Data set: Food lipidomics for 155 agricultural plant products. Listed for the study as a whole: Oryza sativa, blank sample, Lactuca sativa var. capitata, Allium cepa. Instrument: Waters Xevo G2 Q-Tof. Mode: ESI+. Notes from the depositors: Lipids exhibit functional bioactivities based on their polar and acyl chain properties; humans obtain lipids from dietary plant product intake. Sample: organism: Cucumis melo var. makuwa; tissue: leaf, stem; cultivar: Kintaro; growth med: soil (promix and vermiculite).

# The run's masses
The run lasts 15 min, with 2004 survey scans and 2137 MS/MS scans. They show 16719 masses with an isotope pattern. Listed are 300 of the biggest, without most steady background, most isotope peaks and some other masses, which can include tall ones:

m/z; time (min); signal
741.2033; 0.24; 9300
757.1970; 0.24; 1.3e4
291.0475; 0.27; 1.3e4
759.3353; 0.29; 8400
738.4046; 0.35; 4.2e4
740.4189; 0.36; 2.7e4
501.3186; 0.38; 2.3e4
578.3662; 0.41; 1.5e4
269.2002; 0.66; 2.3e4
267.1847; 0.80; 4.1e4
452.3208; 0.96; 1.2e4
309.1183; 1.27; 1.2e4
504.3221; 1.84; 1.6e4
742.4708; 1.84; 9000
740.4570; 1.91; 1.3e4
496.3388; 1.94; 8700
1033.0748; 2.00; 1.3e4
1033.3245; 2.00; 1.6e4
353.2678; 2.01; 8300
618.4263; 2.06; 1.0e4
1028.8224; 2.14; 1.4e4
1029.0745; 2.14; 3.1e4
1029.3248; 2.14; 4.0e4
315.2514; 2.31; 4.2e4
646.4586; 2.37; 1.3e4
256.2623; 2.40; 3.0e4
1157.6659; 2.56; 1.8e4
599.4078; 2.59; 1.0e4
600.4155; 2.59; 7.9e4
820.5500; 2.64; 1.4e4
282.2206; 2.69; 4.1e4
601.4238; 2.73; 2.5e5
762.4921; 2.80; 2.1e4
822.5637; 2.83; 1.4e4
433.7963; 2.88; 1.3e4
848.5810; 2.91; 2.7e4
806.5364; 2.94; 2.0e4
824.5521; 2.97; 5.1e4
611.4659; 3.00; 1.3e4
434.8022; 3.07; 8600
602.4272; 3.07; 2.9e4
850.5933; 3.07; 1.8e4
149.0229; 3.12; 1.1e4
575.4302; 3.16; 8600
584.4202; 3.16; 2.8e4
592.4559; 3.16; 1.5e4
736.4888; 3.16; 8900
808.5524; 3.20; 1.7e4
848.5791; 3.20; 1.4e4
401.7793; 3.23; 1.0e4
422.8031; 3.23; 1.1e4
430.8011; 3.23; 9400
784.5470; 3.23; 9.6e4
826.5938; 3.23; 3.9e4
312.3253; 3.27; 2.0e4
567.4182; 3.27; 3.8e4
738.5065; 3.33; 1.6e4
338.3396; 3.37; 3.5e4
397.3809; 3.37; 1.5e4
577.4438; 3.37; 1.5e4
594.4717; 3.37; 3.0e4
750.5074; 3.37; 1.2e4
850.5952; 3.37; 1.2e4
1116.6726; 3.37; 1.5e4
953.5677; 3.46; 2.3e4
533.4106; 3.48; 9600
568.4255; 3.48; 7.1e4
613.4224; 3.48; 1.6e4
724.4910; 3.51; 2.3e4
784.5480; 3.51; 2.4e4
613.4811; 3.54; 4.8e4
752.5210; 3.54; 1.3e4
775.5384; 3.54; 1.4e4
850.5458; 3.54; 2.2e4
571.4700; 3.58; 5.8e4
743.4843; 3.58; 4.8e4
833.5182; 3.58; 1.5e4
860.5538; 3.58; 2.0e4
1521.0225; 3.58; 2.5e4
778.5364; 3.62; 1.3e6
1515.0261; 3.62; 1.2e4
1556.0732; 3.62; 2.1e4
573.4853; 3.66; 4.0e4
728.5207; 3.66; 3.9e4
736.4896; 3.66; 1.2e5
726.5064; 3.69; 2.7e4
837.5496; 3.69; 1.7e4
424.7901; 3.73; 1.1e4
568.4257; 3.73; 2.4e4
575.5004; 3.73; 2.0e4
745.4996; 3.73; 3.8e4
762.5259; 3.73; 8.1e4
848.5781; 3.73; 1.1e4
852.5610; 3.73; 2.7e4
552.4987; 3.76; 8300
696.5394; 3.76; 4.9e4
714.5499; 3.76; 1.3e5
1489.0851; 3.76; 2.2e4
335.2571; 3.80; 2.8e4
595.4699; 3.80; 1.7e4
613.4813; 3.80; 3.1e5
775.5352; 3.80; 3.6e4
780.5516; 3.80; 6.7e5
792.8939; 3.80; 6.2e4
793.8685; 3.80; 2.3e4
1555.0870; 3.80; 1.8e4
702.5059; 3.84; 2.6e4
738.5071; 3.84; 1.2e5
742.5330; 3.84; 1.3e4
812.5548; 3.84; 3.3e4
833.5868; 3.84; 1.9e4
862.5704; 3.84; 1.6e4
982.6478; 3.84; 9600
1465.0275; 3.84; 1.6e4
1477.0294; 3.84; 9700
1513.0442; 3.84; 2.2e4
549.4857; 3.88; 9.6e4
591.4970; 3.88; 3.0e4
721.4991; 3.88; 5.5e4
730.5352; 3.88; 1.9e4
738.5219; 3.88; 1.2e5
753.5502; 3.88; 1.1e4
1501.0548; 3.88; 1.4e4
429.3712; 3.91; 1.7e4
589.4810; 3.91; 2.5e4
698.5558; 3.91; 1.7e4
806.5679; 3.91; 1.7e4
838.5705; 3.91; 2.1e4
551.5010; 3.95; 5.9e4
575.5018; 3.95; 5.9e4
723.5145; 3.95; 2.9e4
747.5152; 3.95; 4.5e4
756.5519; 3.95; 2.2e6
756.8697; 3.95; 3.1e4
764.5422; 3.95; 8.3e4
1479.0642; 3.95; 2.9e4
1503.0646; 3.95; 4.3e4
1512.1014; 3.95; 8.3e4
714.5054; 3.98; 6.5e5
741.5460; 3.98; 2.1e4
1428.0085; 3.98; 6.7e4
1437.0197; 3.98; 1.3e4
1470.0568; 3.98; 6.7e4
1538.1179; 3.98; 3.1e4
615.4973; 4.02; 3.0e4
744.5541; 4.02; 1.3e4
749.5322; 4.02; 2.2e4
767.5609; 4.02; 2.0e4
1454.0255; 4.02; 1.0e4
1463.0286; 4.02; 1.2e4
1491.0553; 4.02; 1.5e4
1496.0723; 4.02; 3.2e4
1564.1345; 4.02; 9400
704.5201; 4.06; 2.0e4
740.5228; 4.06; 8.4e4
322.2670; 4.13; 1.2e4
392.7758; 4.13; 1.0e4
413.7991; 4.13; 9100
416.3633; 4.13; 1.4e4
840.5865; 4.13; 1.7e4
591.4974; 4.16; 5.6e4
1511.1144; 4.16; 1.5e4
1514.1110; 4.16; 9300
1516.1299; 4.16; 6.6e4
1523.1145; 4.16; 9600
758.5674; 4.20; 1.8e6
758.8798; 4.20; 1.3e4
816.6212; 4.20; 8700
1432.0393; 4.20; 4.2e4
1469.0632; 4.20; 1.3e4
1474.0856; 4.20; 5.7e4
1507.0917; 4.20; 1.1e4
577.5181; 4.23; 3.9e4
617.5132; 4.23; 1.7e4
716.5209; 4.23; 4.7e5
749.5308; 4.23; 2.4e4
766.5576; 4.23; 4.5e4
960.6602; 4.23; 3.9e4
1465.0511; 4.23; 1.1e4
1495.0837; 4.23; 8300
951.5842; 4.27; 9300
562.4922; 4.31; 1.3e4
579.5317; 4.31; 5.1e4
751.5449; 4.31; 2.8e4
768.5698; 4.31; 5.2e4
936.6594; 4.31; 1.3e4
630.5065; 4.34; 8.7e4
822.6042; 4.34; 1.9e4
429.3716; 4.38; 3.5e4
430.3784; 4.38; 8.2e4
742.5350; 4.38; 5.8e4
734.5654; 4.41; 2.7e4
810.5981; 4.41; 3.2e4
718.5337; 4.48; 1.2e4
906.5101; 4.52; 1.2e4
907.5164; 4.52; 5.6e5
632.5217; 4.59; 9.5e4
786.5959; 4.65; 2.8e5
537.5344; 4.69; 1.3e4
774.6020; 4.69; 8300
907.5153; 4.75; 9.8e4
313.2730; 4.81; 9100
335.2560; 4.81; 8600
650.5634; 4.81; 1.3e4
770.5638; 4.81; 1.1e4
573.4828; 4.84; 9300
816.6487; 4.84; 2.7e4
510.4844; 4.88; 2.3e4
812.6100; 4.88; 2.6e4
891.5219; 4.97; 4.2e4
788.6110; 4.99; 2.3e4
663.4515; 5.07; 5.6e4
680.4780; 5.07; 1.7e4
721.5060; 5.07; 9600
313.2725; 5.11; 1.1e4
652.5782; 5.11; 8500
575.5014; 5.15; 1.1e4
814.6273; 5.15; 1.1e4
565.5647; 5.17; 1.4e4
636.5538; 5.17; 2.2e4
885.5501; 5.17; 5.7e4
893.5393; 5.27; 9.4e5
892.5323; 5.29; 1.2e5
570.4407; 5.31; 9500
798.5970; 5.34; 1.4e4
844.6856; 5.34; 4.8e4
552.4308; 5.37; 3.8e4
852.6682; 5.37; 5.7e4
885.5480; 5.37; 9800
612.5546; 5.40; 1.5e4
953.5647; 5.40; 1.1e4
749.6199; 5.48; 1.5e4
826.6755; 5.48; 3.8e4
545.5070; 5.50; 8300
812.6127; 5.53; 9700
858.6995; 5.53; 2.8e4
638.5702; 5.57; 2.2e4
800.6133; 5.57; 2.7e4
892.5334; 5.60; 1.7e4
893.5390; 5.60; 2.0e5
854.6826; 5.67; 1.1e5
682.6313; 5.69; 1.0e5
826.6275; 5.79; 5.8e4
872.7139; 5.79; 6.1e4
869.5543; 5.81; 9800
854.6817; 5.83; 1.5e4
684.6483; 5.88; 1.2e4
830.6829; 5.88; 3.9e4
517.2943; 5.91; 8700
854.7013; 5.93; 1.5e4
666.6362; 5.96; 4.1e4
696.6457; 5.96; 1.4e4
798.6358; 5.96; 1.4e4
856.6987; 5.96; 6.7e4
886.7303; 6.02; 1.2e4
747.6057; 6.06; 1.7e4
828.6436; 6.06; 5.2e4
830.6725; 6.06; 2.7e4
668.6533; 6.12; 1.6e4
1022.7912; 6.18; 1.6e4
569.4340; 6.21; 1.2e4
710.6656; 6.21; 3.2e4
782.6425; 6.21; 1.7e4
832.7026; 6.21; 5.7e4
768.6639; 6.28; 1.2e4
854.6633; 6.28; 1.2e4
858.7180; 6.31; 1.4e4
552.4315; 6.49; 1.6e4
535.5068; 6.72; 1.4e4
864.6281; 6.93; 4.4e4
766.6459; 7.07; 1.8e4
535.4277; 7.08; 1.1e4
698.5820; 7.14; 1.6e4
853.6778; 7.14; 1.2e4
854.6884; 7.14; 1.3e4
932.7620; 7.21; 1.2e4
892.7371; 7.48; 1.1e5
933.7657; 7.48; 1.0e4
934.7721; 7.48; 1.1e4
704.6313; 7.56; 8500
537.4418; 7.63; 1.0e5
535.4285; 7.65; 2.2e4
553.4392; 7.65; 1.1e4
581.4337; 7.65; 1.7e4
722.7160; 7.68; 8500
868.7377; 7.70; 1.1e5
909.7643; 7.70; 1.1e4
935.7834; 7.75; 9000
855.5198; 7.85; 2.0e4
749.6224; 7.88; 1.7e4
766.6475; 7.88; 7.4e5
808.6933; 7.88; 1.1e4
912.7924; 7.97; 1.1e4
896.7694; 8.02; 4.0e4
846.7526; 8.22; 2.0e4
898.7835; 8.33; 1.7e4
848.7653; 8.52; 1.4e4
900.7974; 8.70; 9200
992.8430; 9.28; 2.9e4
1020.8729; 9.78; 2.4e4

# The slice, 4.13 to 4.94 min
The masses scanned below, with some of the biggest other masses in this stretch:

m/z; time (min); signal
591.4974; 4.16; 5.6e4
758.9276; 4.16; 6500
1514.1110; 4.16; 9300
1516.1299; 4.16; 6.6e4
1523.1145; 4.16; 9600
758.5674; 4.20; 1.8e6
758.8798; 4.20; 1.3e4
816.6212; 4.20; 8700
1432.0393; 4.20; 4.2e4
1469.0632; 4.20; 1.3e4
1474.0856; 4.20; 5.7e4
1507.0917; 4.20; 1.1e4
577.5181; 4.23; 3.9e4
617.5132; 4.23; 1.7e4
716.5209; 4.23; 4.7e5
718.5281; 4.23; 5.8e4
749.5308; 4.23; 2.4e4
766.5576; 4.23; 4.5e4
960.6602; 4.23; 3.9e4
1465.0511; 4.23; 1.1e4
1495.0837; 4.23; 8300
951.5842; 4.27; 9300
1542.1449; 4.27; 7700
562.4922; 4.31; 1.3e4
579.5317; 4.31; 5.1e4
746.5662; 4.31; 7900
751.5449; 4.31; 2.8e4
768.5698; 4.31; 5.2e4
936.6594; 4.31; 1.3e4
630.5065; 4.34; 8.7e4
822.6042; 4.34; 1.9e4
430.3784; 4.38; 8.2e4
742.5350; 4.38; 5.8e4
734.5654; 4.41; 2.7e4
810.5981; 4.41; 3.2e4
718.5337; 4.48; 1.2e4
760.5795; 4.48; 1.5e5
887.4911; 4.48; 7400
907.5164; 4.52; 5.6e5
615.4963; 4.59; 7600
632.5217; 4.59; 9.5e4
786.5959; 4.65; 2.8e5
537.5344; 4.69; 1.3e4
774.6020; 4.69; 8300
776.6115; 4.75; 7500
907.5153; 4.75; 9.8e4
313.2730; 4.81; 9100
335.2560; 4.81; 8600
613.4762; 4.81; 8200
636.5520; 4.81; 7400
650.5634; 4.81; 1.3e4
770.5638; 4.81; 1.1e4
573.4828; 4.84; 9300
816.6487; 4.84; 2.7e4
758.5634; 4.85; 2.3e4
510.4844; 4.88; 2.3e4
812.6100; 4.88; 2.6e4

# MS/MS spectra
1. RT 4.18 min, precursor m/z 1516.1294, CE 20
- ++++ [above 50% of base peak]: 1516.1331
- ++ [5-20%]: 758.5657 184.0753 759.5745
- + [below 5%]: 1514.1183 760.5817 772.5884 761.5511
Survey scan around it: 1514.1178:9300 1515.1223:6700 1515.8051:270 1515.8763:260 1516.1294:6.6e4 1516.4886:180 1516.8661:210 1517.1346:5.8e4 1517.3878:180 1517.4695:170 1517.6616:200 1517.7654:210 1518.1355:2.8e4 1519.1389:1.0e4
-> The ion is C84H161N2O16P2+. This ion alone may not settle the call.

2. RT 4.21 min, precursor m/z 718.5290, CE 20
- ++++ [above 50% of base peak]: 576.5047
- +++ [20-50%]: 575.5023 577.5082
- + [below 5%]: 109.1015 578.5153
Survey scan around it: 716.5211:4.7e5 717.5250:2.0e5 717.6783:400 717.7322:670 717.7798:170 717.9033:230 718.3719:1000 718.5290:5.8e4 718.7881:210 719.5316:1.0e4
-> Ion formula probably C39H75NO8P+. Likely class: Glycerophospholipids. The selected precursor is its M+2 isotope peak.

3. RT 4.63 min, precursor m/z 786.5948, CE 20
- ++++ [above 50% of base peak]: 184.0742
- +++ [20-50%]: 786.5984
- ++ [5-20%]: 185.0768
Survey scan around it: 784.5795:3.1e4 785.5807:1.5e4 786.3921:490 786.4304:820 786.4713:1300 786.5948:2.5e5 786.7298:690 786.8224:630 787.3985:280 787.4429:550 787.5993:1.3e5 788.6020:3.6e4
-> Ion formula probably C44H85NO8P+.

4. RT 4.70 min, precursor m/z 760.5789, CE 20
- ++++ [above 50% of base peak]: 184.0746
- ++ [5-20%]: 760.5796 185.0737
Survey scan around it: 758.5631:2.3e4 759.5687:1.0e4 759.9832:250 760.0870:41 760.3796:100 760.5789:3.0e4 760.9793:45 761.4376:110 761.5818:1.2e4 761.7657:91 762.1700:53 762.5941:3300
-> Likely formula C42H82NO8P ([M+H]+, ion C42H83NO8P+). Likely class: Glycerophospholipids. This scan alone may not settle the call.

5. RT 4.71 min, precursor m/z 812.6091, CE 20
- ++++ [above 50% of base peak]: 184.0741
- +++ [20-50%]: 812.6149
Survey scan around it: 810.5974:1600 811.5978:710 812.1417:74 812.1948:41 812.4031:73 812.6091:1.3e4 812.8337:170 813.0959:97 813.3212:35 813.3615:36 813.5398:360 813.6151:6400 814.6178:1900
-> Likely formula C46H86NO8P ([M+H]+, ion C46H87NO8P+). Likely class: Glycerophospholipids.

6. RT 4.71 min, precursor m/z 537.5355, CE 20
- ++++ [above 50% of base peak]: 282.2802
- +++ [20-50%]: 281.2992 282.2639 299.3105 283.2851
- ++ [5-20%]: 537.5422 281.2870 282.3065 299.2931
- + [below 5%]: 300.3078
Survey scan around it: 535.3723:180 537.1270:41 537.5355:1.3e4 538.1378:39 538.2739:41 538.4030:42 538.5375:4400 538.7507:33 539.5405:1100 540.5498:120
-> Tentatively N-[2-(hexadecanoylamino)ethyl]hexadecanamide, CCCCCCCCCCCCCCCC(=O)NCCNC(=O)CCCCCCCCCCCCCCC or a related isomer (C34H68N2O2, [M+H]+). Likely class: Fatty Acyls.
Assigned peaks:
- 299.2931 = C19H39O2+
- 282.2802 = C18H36NO+
- 281.2870 = C19H37O+

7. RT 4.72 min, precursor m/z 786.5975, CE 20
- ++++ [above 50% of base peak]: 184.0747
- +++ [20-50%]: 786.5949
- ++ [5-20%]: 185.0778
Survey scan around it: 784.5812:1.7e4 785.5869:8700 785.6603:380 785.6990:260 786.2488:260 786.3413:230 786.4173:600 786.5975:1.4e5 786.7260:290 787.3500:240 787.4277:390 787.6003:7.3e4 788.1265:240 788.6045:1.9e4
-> The ion is C44H85NO8P+. Likely class: Glycerophospholipids. This scan alone may not settle the call.

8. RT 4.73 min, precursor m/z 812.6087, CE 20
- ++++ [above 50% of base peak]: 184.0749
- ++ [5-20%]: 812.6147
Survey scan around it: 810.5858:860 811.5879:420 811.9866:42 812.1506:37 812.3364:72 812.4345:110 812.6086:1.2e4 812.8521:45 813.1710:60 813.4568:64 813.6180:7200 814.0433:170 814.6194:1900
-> Likely formula C46H86NO8P ([M+H]+, ion C46H87NO8P+). Likely class: Glycerophospholipids. This scan alone may not settle the call.

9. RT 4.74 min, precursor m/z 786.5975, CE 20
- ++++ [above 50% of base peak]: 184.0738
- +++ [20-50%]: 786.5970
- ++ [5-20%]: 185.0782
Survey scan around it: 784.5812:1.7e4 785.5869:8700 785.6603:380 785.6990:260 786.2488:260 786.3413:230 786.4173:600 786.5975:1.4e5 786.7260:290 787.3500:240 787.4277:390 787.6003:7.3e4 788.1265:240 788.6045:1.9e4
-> The ion is C44H85NO8P+. Likely class: Glycerophospholipids. This scan alone may not settle the call.

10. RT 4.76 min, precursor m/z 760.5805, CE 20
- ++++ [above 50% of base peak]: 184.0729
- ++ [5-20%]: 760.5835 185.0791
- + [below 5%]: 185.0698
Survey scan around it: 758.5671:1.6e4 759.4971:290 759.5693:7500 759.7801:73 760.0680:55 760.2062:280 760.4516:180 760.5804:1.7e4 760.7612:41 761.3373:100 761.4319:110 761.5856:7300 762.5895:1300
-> Probably PC 34:2, C42H80NO8P, as [M+H]+. The selected precursor is its M+2 isotope peak.

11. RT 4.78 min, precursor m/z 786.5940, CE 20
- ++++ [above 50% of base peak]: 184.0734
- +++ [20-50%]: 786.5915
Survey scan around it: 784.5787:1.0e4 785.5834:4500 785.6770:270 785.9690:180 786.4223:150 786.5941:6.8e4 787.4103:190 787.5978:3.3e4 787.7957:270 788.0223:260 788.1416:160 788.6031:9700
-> Ion formula probably C44H85NO8P+.
Assigned peaks:
- 184.0734 = C5H15NO4P+

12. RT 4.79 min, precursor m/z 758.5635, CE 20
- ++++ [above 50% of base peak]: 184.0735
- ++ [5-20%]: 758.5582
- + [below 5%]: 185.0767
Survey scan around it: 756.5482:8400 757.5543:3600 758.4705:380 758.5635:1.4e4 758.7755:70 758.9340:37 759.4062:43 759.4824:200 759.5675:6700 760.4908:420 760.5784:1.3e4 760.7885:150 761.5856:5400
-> Likely formula C42H80NO8P ([M+H]+, ion C42H81NO8P+). Likely class: Glycerophospholipids. This scan alone may not settle the call.
Assigned peaks:
- 184.0735 = C5H15NO4P+

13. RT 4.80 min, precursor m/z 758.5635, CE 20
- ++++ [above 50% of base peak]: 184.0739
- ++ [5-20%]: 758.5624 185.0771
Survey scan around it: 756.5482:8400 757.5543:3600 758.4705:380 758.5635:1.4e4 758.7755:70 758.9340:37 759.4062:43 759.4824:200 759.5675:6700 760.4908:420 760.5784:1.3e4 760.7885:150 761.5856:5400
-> Likely formula C42H80NO8P ([M+H]+, ion C42H81NO8P+). Likely class: Glycerophospholipids. This scan alone may not settle the call.

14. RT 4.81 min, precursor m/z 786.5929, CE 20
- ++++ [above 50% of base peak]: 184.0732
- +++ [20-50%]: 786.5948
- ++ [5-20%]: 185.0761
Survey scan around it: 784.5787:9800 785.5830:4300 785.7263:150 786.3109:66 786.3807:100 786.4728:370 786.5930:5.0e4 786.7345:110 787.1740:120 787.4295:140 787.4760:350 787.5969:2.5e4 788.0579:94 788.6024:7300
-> The ion is C44H85NO8P+. Likely class: Glycerophospholipids. This scan alone may not settle the call.
Assigned peaks:
- 786.5948 = C44H85NO8P+ (precursor)
- 184.0732 = C5H15NO4P+

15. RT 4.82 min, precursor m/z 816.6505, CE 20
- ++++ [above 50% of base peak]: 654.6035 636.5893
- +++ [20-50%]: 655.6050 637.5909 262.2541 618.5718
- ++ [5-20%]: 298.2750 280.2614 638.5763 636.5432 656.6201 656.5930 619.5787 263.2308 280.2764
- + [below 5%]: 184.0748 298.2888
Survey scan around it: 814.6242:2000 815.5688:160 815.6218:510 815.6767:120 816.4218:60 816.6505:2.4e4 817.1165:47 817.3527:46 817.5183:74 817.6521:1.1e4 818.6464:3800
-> Tentatively the lipid HexCer 40:1;O4 (C46H89NO10, [M+H]+).
Assigned peaks:
- 656.6201 = C40H82NO5+
- 656.5930 = C43H78NO3+
- 654.6035 = C40H80NO5+
- 638.5763 = C39H76NO5+
- 636.5893 = C40H78NO4+
- 636.5432 = C35H74NO8+
- 619.5787 = C44H75O+
- 618.5718 = C36H76NO6+
- 298.2750 = C18H36NO2+
- 280.2614 = C18H34NO+
- 262.2541 = C18H32N+
- 184.0748 = C12H10NO+

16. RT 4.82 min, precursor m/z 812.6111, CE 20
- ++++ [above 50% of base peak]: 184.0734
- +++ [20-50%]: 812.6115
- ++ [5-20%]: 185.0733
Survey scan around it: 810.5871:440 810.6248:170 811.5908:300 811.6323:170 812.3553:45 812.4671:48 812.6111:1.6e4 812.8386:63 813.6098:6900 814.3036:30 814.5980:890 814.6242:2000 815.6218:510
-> Likely formula C46H86NO8P ([M+H]+, ion C46H87NO8P+).
Assigned peaks:
- 812.6115 = C46H87NO8P+ (precursor)
- 184.0734 = C5H15NO4P+

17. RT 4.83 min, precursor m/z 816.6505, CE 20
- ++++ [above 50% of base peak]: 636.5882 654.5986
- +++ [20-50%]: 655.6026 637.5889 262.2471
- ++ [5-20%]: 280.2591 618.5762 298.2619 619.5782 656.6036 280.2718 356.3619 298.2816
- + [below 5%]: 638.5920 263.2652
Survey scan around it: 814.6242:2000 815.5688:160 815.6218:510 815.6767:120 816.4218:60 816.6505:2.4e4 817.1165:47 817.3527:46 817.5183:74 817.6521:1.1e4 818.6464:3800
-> Tentatively the lipid HexCer 40:1;O4 (C46H89NO10, [M+H]+).
Assigned peaks:
- 654.5986 = C40H80NO5+
- 636.5882 = C40H78NO4+
- 619.5782 = C44H75O+
- 618.5762 = C40H76NO3+

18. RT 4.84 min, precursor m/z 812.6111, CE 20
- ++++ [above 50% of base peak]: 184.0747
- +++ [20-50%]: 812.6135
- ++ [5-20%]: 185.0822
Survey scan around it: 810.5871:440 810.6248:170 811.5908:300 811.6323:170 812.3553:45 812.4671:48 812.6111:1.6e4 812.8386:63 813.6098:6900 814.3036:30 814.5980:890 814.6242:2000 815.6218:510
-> Likely formula C46H86NO8P ([M+H]+, ion C46H87NO8P+).
Assigned peaks:
- 812.6135 = C46H87NO8P+ (precursor)
- 185.0822 = C9H13O4+

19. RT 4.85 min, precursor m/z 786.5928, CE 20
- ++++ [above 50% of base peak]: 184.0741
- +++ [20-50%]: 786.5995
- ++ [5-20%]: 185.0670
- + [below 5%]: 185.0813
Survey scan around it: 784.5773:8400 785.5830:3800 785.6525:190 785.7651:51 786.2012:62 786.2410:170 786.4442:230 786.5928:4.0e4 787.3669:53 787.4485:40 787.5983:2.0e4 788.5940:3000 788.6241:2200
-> Ion formula probably C44H85NO8P+.
Assigned peaks:
- 786.5995 = C44H85NO8P+ (precursor)
- 185.0813 = C9H13O4+

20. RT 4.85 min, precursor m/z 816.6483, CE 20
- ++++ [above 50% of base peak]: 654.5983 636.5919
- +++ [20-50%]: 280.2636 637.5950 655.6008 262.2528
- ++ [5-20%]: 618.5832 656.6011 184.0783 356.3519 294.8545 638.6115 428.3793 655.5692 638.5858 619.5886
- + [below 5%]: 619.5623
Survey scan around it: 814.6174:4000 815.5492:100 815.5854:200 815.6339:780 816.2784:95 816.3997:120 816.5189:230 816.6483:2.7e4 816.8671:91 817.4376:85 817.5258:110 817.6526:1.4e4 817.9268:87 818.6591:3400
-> Tentatively the lipid HexCer 40:1;O4 (C46H89NO10, [M+H]+).
Assigned peaks:
- 655.5692 = C43H75O4+
- 654.5983 = C40H80NO5+
- 638.6115 = C40H80NO4+
- 638.5858 = C43H76NO2+
- 636.5919 = C40H78NO4+
- 619.5623 = C40H75O4+
- 618.5832 = C40H76NO3+
- 356.3519 = C22H46NO2+
- 280.2636 = C18H34NO+
- 262.2528 = C18H32N+

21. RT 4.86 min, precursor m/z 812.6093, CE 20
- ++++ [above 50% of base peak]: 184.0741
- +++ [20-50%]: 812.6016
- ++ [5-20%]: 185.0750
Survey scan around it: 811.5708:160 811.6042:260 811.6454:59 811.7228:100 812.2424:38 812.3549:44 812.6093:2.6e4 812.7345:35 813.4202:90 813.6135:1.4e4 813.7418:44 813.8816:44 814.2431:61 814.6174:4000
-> Likely formula C46H86NO8P ([M+H]+, ion C46H87NO8P+).

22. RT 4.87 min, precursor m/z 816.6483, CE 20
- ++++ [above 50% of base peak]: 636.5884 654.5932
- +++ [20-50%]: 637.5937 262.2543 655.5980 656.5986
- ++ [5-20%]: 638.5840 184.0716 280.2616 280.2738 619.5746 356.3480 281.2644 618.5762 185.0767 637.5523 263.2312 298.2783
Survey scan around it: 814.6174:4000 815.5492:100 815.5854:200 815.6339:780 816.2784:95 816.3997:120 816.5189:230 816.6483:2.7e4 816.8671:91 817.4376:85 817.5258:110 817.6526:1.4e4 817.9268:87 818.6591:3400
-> Likely formula C46H89NO10 ([M+H]+, ion C46H90NO10+). This scan alone may not settle the call.
Assigned peaks:
- 656.5986 = C43H78NO3+
- 638.5840 = C43H76NO2+
- 637.5523 = C43H73O3+
- 636.5884 = C40H78NO4+
- 619.5746 = C44H75O+
- 618.5762 = C40H76NO3+
- 280.2616 = C18H34NO+
- 262.2543 = C18H32N+

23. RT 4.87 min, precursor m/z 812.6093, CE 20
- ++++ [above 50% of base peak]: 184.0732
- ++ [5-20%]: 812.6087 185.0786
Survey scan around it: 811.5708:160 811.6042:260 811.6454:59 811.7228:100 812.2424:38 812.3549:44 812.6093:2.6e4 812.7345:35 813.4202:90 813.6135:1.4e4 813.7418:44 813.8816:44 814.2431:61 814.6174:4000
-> Lipid PC 38:3 (C46H86NO8P, [M+H]+); chains and positions are not fixed. This scan alone may not settle the call.
Assigned peaks:
- 812.6087 = C46H87NO8P+ (precursor)
- 184.0732 = C5H15NO4P+

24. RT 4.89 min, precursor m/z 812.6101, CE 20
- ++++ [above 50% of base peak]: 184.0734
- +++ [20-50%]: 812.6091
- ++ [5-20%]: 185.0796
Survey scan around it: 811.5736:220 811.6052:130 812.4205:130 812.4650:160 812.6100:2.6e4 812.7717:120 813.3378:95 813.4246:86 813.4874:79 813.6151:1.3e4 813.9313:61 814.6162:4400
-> Likely formula C46H86NO8P ([M+H]+, ion C46H87NO8P+).
Assigned peaks:
- 812.6091 = C46H87NO8P+ (precursor)
- 184.0734 = C5H15NO4P+

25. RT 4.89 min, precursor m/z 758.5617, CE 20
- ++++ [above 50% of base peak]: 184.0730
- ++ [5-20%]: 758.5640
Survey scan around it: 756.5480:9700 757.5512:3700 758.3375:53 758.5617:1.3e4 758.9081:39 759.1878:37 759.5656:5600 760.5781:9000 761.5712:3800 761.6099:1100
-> Likely formula C42H80NO8P ([M+H]+, ion C42H81NO8P+). Likely class: Glycerophospholipids. This scan alone may not settle the call.
Assigned peaks:
- 758.5640 = C42H81NO8P+ (precursor)
- 184.0730 = C5H15NO4P+

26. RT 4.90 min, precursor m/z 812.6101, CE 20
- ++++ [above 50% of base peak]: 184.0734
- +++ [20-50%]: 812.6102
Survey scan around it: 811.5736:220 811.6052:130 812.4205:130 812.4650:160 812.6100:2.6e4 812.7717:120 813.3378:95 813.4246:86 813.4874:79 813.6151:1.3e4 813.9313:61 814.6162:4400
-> Likely formula C46H86NO8P ([M+H]+, ion C46H87NO8P+).
Assigned peaks:
- 812.6102 = C46H87NO8P+ (precursor)
- 184.0734 = C5H15NO4P+

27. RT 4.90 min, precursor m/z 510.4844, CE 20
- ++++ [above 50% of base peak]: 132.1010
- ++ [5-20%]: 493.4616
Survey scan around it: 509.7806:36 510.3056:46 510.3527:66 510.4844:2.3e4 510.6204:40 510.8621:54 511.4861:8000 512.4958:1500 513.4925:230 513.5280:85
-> Likely formula C32H63NO3 ([M+H]+, ion C32H64NO3+). This scan alone may not settle the call.
Assigned peaks:
- 493.4616 = C32H61O3+ loss of NH3
- 132.1010 = C6H14NO2+

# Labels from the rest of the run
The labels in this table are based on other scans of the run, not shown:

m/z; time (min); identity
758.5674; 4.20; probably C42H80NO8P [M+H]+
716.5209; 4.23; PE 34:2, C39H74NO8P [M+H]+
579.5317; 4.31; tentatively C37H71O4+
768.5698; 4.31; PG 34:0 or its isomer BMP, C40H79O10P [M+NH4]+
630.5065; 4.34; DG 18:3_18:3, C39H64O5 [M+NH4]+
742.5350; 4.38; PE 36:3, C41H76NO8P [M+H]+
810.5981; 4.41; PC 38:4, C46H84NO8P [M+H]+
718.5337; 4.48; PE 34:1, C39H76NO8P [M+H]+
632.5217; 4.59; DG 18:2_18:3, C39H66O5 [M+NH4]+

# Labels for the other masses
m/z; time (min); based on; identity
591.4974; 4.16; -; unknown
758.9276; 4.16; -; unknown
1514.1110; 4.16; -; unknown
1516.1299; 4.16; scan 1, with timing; probably [2M+H]+ of the molecule that gives 758.5674 (C42H80NO8P)
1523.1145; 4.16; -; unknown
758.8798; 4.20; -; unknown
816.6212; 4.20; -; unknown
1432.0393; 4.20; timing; probably [2M+H]+ of the molecule that gives 716.5209 (PE 34:2)
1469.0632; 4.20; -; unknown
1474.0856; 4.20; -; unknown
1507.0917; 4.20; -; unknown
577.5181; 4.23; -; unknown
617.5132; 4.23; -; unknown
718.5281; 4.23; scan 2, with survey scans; probably an isotope peak of 716.5209
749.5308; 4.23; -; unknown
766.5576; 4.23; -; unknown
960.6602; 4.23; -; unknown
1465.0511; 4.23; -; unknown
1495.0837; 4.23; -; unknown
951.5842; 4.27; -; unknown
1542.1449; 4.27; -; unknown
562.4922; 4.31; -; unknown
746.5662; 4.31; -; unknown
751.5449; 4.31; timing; probably [M+H]+ of the molecule that gives 768.5698 (PG 34:0 or its isomer BMP)
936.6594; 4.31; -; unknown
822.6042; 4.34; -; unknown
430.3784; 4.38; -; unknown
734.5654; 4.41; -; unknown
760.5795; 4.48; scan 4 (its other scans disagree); probably C42H82NO8P [M+H]+
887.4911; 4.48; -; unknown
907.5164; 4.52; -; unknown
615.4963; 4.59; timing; probably [M+H]+ of the molecule that gives 632.5217 (DG 18:2_18:3)
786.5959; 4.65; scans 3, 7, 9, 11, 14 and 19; tentatively C44H85NO8P+
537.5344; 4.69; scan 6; tentatively N-[2-(hexadecanoylamino)ethyl]hexadecanamide or an isomer, C34H68N2O2 [M+H]+, usually a lab contaminant
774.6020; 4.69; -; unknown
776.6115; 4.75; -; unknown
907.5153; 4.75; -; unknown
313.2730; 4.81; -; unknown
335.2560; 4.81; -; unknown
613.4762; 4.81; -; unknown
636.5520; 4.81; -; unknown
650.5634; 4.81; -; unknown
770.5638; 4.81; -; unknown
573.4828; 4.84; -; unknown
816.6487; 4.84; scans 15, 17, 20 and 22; tentatively HexCer 40:1;O4, C46H89NO10 [M+H]+
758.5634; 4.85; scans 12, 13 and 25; probably C42H80NO8P [M+H]+
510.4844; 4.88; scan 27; probably C32H63NO3 [M+H]+
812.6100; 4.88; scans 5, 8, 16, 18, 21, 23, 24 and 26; likely PC 38:3, C46H86NO8P [M+H]+

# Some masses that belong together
- At 4.20 min, 2 masses probably come from one molecule, C42H80NO8P: 758.5674 [M+H]+ and 1516.1299 [2M+H]+.
- At 4.23 min, 2 masses probably come from one molecule, PE 34:2 (C39H74NO8P): 716.5209 [M+H]+ and 1432.0393 [2M+H]+.
- At 4.31 min, 2 masses probably come from one molecule, PG 34:0 or its isomer BMP (C40H79O10P): 768.5698 [M+NH4]+ and 751.5449 [M+H]+.
- At 4.59 min, 2 masses probably come from one molecule, DG 18:2_18:3 (C39H66O5): 632.5217 [M+NH4]+ and 615.4963 [M+H]+.